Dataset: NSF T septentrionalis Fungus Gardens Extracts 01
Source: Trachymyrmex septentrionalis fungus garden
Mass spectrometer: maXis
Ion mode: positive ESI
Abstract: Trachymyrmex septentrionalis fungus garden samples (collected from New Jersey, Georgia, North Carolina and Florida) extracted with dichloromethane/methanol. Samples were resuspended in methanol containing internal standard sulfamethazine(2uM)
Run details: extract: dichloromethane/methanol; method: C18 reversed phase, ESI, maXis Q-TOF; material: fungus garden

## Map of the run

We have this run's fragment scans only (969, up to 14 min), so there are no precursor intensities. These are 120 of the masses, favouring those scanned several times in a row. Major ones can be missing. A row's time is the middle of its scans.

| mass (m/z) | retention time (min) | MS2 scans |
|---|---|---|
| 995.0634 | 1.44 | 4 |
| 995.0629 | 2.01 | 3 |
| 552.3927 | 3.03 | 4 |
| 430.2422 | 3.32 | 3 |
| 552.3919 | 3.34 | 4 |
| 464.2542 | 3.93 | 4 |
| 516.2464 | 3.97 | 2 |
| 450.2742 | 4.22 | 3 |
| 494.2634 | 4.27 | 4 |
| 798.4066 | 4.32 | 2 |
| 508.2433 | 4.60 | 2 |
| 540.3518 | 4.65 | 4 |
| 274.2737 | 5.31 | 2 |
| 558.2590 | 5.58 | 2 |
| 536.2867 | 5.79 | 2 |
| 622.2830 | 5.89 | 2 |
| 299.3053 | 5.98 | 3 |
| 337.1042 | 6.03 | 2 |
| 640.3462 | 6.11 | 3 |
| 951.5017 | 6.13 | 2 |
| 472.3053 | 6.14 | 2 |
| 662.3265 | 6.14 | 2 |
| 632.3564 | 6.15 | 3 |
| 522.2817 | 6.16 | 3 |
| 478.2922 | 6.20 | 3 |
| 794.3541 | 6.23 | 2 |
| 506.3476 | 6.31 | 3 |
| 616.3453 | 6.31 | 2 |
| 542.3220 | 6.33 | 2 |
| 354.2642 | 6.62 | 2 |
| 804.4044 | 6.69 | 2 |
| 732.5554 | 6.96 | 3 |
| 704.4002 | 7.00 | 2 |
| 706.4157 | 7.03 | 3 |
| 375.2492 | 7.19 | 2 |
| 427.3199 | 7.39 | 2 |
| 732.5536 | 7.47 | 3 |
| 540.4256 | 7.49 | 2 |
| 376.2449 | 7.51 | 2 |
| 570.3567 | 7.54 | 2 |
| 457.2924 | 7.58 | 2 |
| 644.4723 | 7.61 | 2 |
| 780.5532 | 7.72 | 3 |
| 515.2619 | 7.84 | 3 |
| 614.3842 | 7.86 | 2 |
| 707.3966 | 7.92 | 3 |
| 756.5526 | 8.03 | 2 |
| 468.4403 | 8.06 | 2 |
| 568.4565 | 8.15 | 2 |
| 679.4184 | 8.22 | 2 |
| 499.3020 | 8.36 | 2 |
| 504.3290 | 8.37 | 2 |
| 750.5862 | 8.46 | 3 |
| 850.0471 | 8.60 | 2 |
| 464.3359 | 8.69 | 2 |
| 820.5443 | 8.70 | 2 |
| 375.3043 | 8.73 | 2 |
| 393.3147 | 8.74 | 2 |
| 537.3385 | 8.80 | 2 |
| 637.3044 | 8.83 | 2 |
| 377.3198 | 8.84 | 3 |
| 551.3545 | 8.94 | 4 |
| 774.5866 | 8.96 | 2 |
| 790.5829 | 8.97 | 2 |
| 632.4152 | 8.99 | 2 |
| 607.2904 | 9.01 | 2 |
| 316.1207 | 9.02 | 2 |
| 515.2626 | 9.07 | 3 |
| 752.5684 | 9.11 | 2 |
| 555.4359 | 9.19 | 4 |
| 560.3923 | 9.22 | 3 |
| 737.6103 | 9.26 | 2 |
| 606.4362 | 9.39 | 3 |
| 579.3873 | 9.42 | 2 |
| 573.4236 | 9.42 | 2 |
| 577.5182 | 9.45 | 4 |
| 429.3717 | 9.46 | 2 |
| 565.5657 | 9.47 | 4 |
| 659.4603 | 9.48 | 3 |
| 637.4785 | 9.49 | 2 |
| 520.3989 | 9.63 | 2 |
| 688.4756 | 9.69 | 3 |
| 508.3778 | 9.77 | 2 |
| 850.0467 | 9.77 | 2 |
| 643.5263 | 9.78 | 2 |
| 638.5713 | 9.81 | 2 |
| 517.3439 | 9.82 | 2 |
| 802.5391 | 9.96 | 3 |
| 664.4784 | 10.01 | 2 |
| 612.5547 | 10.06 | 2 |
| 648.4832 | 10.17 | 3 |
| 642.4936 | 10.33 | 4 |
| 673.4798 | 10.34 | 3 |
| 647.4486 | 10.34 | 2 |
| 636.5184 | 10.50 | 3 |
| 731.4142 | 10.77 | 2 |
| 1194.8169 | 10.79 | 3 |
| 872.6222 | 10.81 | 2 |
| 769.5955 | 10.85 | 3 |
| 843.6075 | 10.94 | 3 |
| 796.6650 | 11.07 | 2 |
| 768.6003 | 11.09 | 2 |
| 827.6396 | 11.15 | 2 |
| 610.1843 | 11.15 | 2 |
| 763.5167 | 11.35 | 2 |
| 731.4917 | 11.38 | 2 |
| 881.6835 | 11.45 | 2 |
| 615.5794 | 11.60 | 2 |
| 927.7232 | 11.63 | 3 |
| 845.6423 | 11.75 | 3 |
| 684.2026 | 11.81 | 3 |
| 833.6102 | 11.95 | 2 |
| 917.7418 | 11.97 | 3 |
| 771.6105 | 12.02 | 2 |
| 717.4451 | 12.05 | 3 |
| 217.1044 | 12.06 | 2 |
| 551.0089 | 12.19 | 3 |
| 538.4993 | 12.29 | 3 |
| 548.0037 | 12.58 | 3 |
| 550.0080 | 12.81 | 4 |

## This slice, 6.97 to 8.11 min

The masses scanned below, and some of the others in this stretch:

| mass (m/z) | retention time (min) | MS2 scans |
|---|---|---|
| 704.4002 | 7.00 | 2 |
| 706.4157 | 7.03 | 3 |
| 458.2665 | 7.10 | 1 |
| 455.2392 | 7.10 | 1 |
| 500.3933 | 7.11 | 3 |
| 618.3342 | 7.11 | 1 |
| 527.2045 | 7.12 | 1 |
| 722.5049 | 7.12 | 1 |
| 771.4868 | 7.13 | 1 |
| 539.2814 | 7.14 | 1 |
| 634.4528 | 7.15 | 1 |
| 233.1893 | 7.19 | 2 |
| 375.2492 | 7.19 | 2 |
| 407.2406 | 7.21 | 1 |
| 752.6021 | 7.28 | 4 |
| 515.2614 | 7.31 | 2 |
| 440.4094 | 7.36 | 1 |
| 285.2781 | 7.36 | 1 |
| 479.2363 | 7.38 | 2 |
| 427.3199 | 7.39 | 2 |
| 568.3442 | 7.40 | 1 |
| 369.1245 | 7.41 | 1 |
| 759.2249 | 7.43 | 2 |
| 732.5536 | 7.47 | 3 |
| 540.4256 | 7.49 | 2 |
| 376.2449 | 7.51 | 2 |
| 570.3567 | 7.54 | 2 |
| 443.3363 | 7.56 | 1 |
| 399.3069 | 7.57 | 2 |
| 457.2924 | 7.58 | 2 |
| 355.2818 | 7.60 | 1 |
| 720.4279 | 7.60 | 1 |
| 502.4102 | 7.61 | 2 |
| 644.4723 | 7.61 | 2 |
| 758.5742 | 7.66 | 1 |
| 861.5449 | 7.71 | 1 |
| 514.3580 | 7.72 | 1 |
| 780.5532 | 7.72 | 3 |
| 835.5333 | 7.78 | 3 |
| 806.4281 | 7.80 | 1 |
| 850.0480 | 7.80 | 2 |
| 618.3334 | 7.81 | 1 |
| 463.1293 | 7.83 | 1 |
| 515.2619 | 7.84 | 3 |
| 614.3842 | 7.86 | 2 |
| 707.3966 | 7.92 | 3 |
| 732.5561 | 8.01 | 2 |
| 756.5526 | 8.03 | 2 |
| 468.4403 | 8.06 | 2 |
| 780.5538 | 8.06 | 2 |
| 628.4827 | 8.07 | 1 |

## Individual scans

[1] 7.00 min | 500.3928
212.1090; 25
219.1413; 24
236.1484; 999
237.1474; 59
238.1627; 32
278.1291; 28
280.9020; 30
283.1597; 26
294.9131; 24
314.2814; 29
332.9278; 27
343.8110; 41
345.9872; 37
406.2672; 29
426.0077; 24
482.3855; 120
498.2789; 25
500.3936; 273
Likely formula C28H53NO6 ([M+H]+, ion C28H54NO6+). Estimated probability 0.77.
Peak formulas, by exact mass:
- 236.1484 C10H22NO5+
- 237.1474 C14H21O3+
- 482.3855 C28H52NO5+ (loss of H2O)
- 500.3936 C28H54NO6+ (precursor)

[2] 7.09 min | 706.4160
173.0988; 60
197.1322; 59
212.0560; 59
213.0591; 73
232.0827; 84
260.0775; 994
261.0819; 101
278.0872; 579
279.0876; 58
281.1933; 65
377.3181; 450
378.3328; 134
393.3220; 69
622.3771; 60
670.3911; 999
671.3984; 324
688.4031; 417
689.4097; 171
Ion formula probably C38H60NO11+. Estimated probability 0.82.
Peak formulas, by exact mass:
- 197.1322 C15H17+
- 212.0560 C9H10NO5+
- 260.0775 C10H14NO7+
- 278.0872 C10H16NO8+
- 377.3181 C28H41+
- 393.3220 C21H45O6+
- 670.3911 C38H56NO9+ (loss of 2 H2O)
- 688.4031 C38H58NO10+ (loss of H2O)
- 689.4097 C38H59NO10+•

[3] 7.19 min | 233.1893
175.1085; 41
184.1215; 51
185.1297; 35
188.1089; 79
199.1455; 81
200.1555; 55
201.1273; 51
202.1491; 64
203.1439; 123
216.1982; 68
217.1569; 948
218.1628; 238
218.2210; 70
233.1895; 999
The ion is C16H25O+. A better scan would help confirm this.

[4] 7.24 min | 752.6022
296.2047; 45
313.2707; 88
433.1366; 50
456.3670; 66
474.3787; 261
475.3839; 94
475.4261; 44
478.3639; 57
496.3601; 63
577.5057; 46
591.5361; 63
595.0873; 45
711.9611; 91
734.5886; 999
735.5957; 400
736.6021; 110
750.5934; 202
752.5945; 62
Ion formula probably C44H82NO8+. The call may need more than this one scan.

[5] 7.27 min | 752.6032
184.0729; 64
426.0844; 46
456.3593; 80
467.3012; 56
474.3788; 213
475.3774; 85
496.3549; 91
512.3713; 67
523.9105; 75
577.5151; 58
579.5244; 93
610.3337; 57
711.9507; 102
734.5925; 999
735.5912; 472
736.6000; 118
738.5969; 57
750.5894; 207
Ion formula probably C44H82NO8+. The call may need more than this one scan. Estimated probability 0.52.
Peak formulas, by exact mass:
- 467.3012 C26H43O7+
- 474.3788 C26H52NO6+
- 475.3774 C30H51O4+
- 734.5925 C44H80NO7+ (loss of H2O)

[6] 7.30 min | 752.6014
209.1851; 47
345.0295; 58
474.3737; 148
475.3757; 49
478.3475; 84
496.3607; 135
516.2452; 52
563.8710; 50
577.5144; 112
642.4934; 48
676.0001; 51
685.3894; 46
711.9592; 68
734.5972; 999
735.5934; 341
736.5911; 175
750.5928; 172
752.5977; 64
Ion formula probably C44H82NO8+. The call may need more than this one scan.

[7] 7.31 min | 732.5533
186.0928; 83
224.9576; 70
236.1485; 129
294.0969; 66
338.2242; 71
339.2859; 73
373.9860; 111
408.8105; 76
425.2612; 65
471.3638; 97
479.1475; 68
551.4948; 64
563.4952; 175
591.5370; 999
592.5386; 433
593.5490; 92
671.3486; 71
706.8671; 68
Lipid: PE 35:1 (C40H78NO8P, [M+H]+).
Peak formulas, by exact mass:
- 236.1485 C10H22NO5+
- 591.5370 C38H71O4+
- 593.5490 C38H73O4+

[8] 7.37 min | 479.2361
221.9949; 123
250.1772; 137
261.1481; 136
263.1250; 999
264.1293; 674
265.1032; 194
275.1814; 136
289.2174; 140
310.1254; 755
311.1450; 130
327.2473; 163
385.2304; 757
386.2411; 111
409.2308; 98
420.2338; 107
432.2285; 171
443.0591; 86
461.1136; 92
Ion formula probably C22H36N2NaO8+. Estimated probability 0.64.
Peak formulas, by exact mass:
- 250.1772 C13H25NNaO2+
- 261.1481 C16H21O3+
- 263.1250 C13H20NaO4+
- 310.1254 C13H21NNaO6+
- 386.2411 C19H34N2O6+•
- 409.2308 C19H34N2NaO6+ (loss of C3H2O2)
- 420.2338 C21H35NNaO6+ (loss of CHNO2)

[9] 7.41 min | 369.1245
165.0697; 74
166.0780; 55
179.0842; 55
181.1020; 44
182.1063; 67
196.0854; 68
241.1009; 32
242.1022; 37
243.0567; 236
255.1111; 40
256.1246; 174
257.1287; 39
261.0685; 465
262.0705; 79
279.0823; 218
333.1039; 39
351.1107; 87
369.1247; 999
Likely formula C21H21O4P ([M+H]+, ion C21H22O4P+). Estimated probability 0.96.
Peak formulas, by exact mass:
- 165.0697 C13H9+
- 166.0780 C13H10+•
- 241.1009 C19H13+
- 256.1246 C20H16+•
- 369.1247 C21H22O4P+ (precursor)
Chance of each structure for C21H21O4P [M+H]+:
- Tris(4-methylphenyl) phosphate, Cc1ccc(OP(=O)(Oc2ccc(C)cc2)Oc2ccc(C)cc2)cc1 (23%)
- Tri-o-tolyl phosphate, Cc1ccccc1OP(=O)(Oc1ccccc1C)Oc1ccccc1C (13%)
- Tri-m-Tolyl Phosphate, Cc1cccc(OP(=O)(Oc2cccc(C)c2)Oc2cccc(C)c2)c1 (12%)
- none of these (52%)

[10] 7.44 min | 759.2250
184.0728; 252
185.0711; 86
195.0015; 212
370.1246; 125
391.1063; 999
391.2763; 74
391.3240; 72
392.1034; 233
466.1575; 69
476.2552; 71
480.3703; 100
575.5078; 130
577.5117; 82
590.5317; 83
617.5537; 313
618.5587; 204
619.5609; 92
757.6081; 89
Comes out with scan 9, and together they fit one molecule, C21H21O4P, as [M+H]+ there and [2M+Na]+ here. So this ion is probably C42H42NaO8P2+.

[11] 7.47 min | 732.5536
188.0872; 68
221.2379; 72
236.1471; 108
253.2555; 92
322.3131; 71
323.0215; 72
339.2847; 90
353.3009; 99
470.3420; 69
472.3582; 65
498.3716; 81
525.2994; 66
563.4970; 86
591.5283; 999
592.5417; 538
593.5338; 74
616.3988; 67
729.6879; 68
Lipid PE 35:1 (C40H78NO8P, [M+H]+); chains and positions are not fixed. Estimated probability 0.90.
Peak formulas, by exact mass:
- 498.3716 C28H53NO4P+
- 592.5417 C34H75NO4P+

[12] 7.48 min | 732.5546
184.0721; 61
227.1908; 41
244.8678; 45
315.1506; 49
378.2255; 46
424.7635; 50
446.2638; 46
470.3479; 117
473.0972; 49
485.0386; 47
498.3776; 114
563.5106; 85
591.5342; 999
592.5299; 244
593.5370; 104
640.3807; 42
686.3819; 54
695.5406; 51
The ion is C40H79NO8P+. Estimated probability 0.91.
Peak formulas, by exact mass:
- 378.2255 C21H32NO5+
- 591.5342 C38H71O4+
- 592.5299 C37H70NO4+

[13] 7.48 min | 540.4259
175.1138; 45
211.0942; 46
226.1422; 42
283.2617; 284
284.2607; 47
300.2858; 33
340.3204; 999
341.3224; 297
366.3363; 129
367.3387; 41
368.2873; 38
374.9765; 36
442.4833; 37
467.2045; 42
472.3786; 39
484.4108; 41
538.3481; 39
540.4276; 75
Likely formula C31H57NO6 ([M+H]+, ion C31H58NO6+). Estimated probability 0.77.
Peak formulas, by exact mass:
- 283.2617 C18H35O2+
- 340.3204 C21H42NO2+
- 366.3363 C23H44NO2+
- 540.4276 C31H58NO6+ (precursor)
Chance of each structure for C31H57NO6 [M+H]+:
- CCCCCCCCCCCCCCCC(=O)OCCN1C(C)(C)CC(OC(=O)CCC(=O)O)CC1(C)C (in silico) (23%)
- none of these (77%)

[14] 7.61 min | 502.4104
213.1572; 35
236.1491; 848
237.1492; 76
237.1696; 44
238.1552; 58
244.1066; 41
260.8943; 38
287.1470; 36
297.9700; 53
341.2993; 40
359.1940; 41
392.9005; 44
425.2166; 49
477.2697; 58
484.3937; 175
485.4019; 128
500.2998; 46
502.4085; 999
Ion formula probably C28H56NO6+. Estimated probability 0.82.
Peak formulas, by exact mass:
- 236.1491 C10H22NO5+
- 237.1492 C14H21O3+
- 237.1696 C11H25O5+
- 502.4085 C28H56NO6+ (precursor)

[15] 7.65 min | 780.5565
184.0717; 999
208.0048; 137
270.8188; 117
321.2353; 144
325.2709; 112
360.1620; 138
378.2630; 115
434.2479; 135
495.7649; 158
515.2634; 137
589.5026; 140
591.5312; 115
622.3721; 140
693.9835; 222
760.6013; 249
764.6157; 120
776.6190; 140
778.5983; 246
Level 3: PC 36:5 | C44H78NO8P | [M+H]+.
Peak formulas, by exact mass:
- 378.2630 C22H36NO4+
- 515.2634 C25H42NO8P+•

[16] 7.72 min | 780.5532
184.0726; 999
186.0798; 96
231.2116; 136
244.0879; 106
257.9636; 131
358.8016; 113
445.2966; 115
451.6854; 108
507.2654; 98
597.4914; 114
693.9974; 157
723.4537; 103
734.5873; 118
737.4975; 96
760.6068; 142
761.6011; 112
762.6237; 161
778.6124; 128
[M+H]+ of PC 36:5, C44H78NO8P (rule-based lipid annotation).
Peak formulas, by exact mass:
- 184.0726 C5H15NO4P+
- 231.2116 C17H27+
- 445.2966 C27H41O5+
- 597.4914 C42H63NO+•

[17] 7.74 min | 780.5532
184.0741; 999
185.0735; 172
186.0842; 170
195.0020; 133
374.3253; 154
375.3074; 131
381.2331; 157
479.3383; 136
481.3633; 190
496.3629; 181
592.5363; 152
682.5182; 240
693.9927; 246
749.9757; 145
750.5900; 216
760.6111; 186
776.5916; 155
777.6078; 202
Level 3: PC 36:5 | C44H78NO8P | [M+H]+. Only the total of carbons and double bonds is known.
Peak formulas, by exact mass:
- 184.0741 C5H15NO4P+
- 374.3253 C21H44NO4+
- 481.3633 C25H54O6P+
- 682.5182 C39H73NO6P+ (loss of C5H6O2)

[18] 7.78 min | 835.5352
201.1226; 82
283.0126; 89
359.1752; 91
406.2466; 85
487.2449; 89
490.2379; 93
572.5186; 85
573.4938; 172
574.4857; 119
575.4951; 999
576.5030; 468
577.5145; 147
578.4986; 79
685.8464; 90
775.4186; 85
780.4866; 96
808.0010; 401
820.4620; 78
Likely the lipid PI 34:2 (C43H79O13P, [M+H]+). A better scan would help confirm this. Estimated probability 0.76.
Peak formulas, by exact mass:
- 359.1752 C21H28O3P+
- 487.2449 C24H40O8P+

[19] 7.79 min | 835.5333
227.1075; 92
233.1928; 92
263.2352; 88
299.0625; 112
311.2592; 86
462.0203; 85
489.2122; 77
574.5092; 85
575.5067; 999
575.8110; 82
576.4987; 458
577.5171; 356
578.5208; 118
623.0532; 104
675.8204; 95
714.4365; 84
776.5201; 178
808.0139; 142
Ion formula probably C43H80O13P+. A better scan would help confirm this.

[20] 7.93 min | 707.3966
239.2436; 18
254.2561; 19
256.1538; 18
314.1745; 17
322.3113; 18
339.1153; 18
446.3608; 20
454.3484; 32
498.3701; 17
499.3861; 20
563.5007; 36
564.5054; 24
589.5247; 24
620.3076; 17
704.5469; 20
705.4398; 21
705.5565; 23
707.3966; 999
Ion formula probably C36H60NaO12+. A better scan would help confirm this.

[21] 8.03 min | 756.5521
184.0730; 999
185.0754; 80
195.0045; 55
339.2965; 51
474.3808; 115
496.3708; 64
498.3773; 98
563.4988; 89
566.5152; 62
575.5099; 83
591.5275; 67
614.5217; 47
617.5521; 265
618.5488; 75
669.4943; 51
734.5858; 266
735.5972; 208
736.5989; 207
Lipid: PC 34:3 (C42H78NO8P, [M+H]+).
Peak formulas, by exact mass:
- 184.0730 C5H15NO4P+
- 195.0045 C5H8O6P+
- 566.5152 C35H68NO4+
- 617.5521 C40H73O4+

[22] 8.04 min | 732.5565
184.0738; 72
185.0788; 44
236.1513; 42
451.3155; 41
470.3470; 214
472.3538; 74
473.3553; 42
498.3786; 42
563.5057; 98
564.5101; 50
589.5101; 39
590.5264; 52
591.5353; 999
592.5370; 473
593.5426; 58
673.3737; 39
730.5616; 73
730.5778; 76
Ion formula probably C40H79NO8P+. Estimated probability 0.77. Class: Glycerophospholipids. A better scan would help confirm this.
Peak formulas, by exact mass:
- 184.0738 C5H15NO4P+
- 472.3538 C26H51NO4P+
- 564.5101 C32H71NO4P+
- 590.5264 C34H73NO4P+
- 591.5353 C38H71O4+

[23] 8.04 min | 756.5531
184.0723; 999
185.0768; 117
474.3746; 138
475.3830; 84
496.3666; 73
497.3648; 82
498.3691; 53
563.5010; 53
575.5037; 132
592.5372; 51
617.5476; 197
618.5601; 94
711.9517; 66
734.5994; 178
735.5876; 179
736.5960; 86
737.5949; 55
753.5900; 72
Fragments are those of a phosphatidylcholine. Mass fits PC 34:3, C42H78NO8P, as [M+H]+. Only the total of carbons and double bonds is known.
Peak formulas, by exact mass:
- 184.0723 C5H15NO4P+
- 498.3691 C28H53NO4P+
- 563.5010 C36H67O4+
- 575.5037 C37H67O4+
- 617.5476 C40H73O4+

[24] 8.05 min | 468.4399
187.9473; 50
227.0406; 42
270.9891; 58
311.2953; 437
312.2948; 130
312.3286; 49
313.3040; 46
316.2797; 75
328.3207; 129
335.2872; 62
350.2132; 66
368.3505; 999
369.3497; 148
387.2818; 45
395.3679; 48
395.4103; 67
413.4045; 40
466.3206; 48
Tentatively CCCCCCCCCCCCCCCCCC(=O)OCCN1C(C)(C)CC(O)CC1(C)C or a related isomer (C29H57NO3, [M+H]+). Estimated probability 0.70. Class: Fatty Acyls. A better scan would help confirm this.
Peak formulas, by exact mass:
- 311.2953 C20H39O2+
- 328.3207 C20H42NO2+
- 368.3505 C23H46NO2+
- 369.3497 C27H45+

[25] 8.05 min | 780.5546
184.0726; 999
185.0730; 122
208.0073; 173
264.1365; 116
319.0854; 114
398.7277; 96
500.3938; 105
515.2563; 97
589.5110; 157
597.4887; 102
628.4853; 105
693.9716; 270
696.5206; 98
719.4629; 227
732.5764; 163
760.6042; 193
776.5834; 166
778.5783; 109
Lipid: PC 36:5 (C44H78NO8P, [M+H]+).
Peak formulas, by exact mass:
- 184.0726 C5H15NO4P+
- 264.1365 C11H23NO4P+
- 597.4887 C39H65O4+
- 628.4853 C39H67NO3P+

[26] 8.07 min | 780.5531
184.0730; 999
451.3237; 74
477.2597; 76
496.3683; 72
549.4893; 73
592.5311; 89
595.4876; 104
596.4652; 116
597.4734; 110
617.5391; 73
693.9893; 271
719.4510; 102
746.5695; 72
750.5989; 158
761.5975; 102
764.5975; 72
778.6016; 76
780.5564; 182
Lipid: PC 36:5 (C44H78NO8P, [M+H]+). Sum composition; the individual chains are not resolved.
Peak formulas, by exact mass:
- 184.0730 C5H15NO4P+
- 477.2597 C23H42O8P+
- 592.5311 C37H70NO4+
- 595.4876 C43H63O+
- 780.5564 C44H79NO8P+ (precursor)

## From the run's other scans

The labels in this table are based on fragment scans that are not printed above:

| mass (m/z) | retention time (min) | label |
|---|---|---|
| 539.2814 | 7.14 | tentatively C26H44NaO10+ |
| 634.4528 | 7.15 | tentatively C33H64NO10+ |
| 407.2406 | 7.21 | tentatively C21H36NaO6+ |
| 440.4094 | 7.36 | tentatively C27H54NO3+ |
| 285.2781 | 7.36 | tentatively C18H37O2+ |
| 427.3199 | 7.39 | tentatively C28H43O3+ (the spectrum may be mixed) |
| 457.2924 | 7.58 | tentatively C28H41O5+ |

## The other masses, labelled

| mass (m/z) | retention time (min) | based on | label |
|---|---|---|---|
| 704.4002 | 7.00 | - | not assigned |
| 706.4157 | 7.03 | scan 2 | tentatively C38H60NO11+ |
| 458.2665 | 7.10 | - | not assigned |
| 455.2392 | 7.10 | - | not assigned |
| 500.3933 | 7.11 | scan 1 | probably C28H53NO6 [M+H]+ |
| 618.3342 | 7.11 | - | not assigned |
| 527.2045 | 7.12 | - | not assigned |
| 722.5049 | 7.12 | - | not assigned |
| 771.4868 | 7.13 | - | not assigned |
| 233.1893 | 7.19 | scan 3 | probably C16H25O+ |
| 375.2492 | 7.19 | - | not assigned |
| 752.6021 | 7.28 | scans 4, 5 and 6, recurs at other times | tentatively C44H82NO8+ (perhaps background, or a peak's tail) |
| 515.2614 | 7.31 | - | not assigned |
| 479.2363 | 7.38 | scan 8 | tentatively C22H36N2NaO8+ |
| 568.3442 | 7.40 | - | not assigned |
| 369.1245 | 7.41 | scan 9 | probably C21H21O4P [M+H]+ |
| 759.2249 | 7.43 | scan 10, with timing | probably [2M+Na]+ of the molecule that gives 369.1245 (C21H21O4P) |
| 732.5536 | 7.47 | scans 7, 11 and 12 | PE 35:1, C40H78NO8P [M+H]+ |
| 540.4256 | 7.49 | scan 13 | probably C31H57NO6 [M+H]+ |
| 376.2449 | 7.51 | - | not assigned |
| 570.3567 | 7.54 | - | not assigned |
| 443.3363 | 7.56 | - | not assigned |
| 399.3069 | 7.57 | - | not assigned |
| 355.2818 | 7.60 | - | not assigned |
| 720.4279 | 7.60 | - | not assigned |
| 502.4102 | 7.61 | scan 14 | tentatively C28H56NO6+ |
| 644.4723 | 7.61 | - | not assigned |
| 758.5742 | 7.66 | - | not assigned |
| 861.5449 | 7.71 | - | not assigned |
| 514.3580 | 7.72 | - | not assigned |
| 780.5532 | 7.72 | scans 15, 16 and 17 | PC 36:5, C44H78NO8P [M+H]+ |
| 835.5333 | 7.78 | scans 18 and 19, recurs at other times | likely PI 34:2, C43H79O13P [M+H]+ (perhaps background, or a peak's tail) |
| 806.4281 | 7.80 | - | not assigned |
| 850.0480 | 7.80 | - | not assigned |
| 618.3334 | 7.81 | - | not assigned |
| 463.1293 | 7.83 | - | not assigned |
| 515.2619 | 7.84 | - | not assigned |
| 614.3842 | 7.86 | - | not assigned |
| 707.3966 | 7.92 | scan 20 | tentatively C36H60NaO12+ |
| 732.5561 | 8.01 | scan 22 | tentatively C40H79NO8P+ |
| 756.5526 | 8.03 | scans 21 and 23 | PC 34:3, C42H78NO8P [M+H]+ |
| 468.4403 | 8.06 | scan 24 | tentatively CCCCCCCCCCCCCCCCCC(=O)OCCN1C(C)(C)CC(O)CC1(C)C or an isomer, C29H57NO3 [M+H]+, usually a lab contaminant |
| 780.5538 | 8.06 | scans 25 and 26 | PC 36:5, C44H78NO8P [M+H]+ |
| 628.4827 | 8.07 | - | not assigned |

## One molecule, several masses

- At 7.41 min, 2 masses probably come from one molecule, C21H21O4P: 369.1245 [M+H]+ and 759.2249 [2M+Na]+.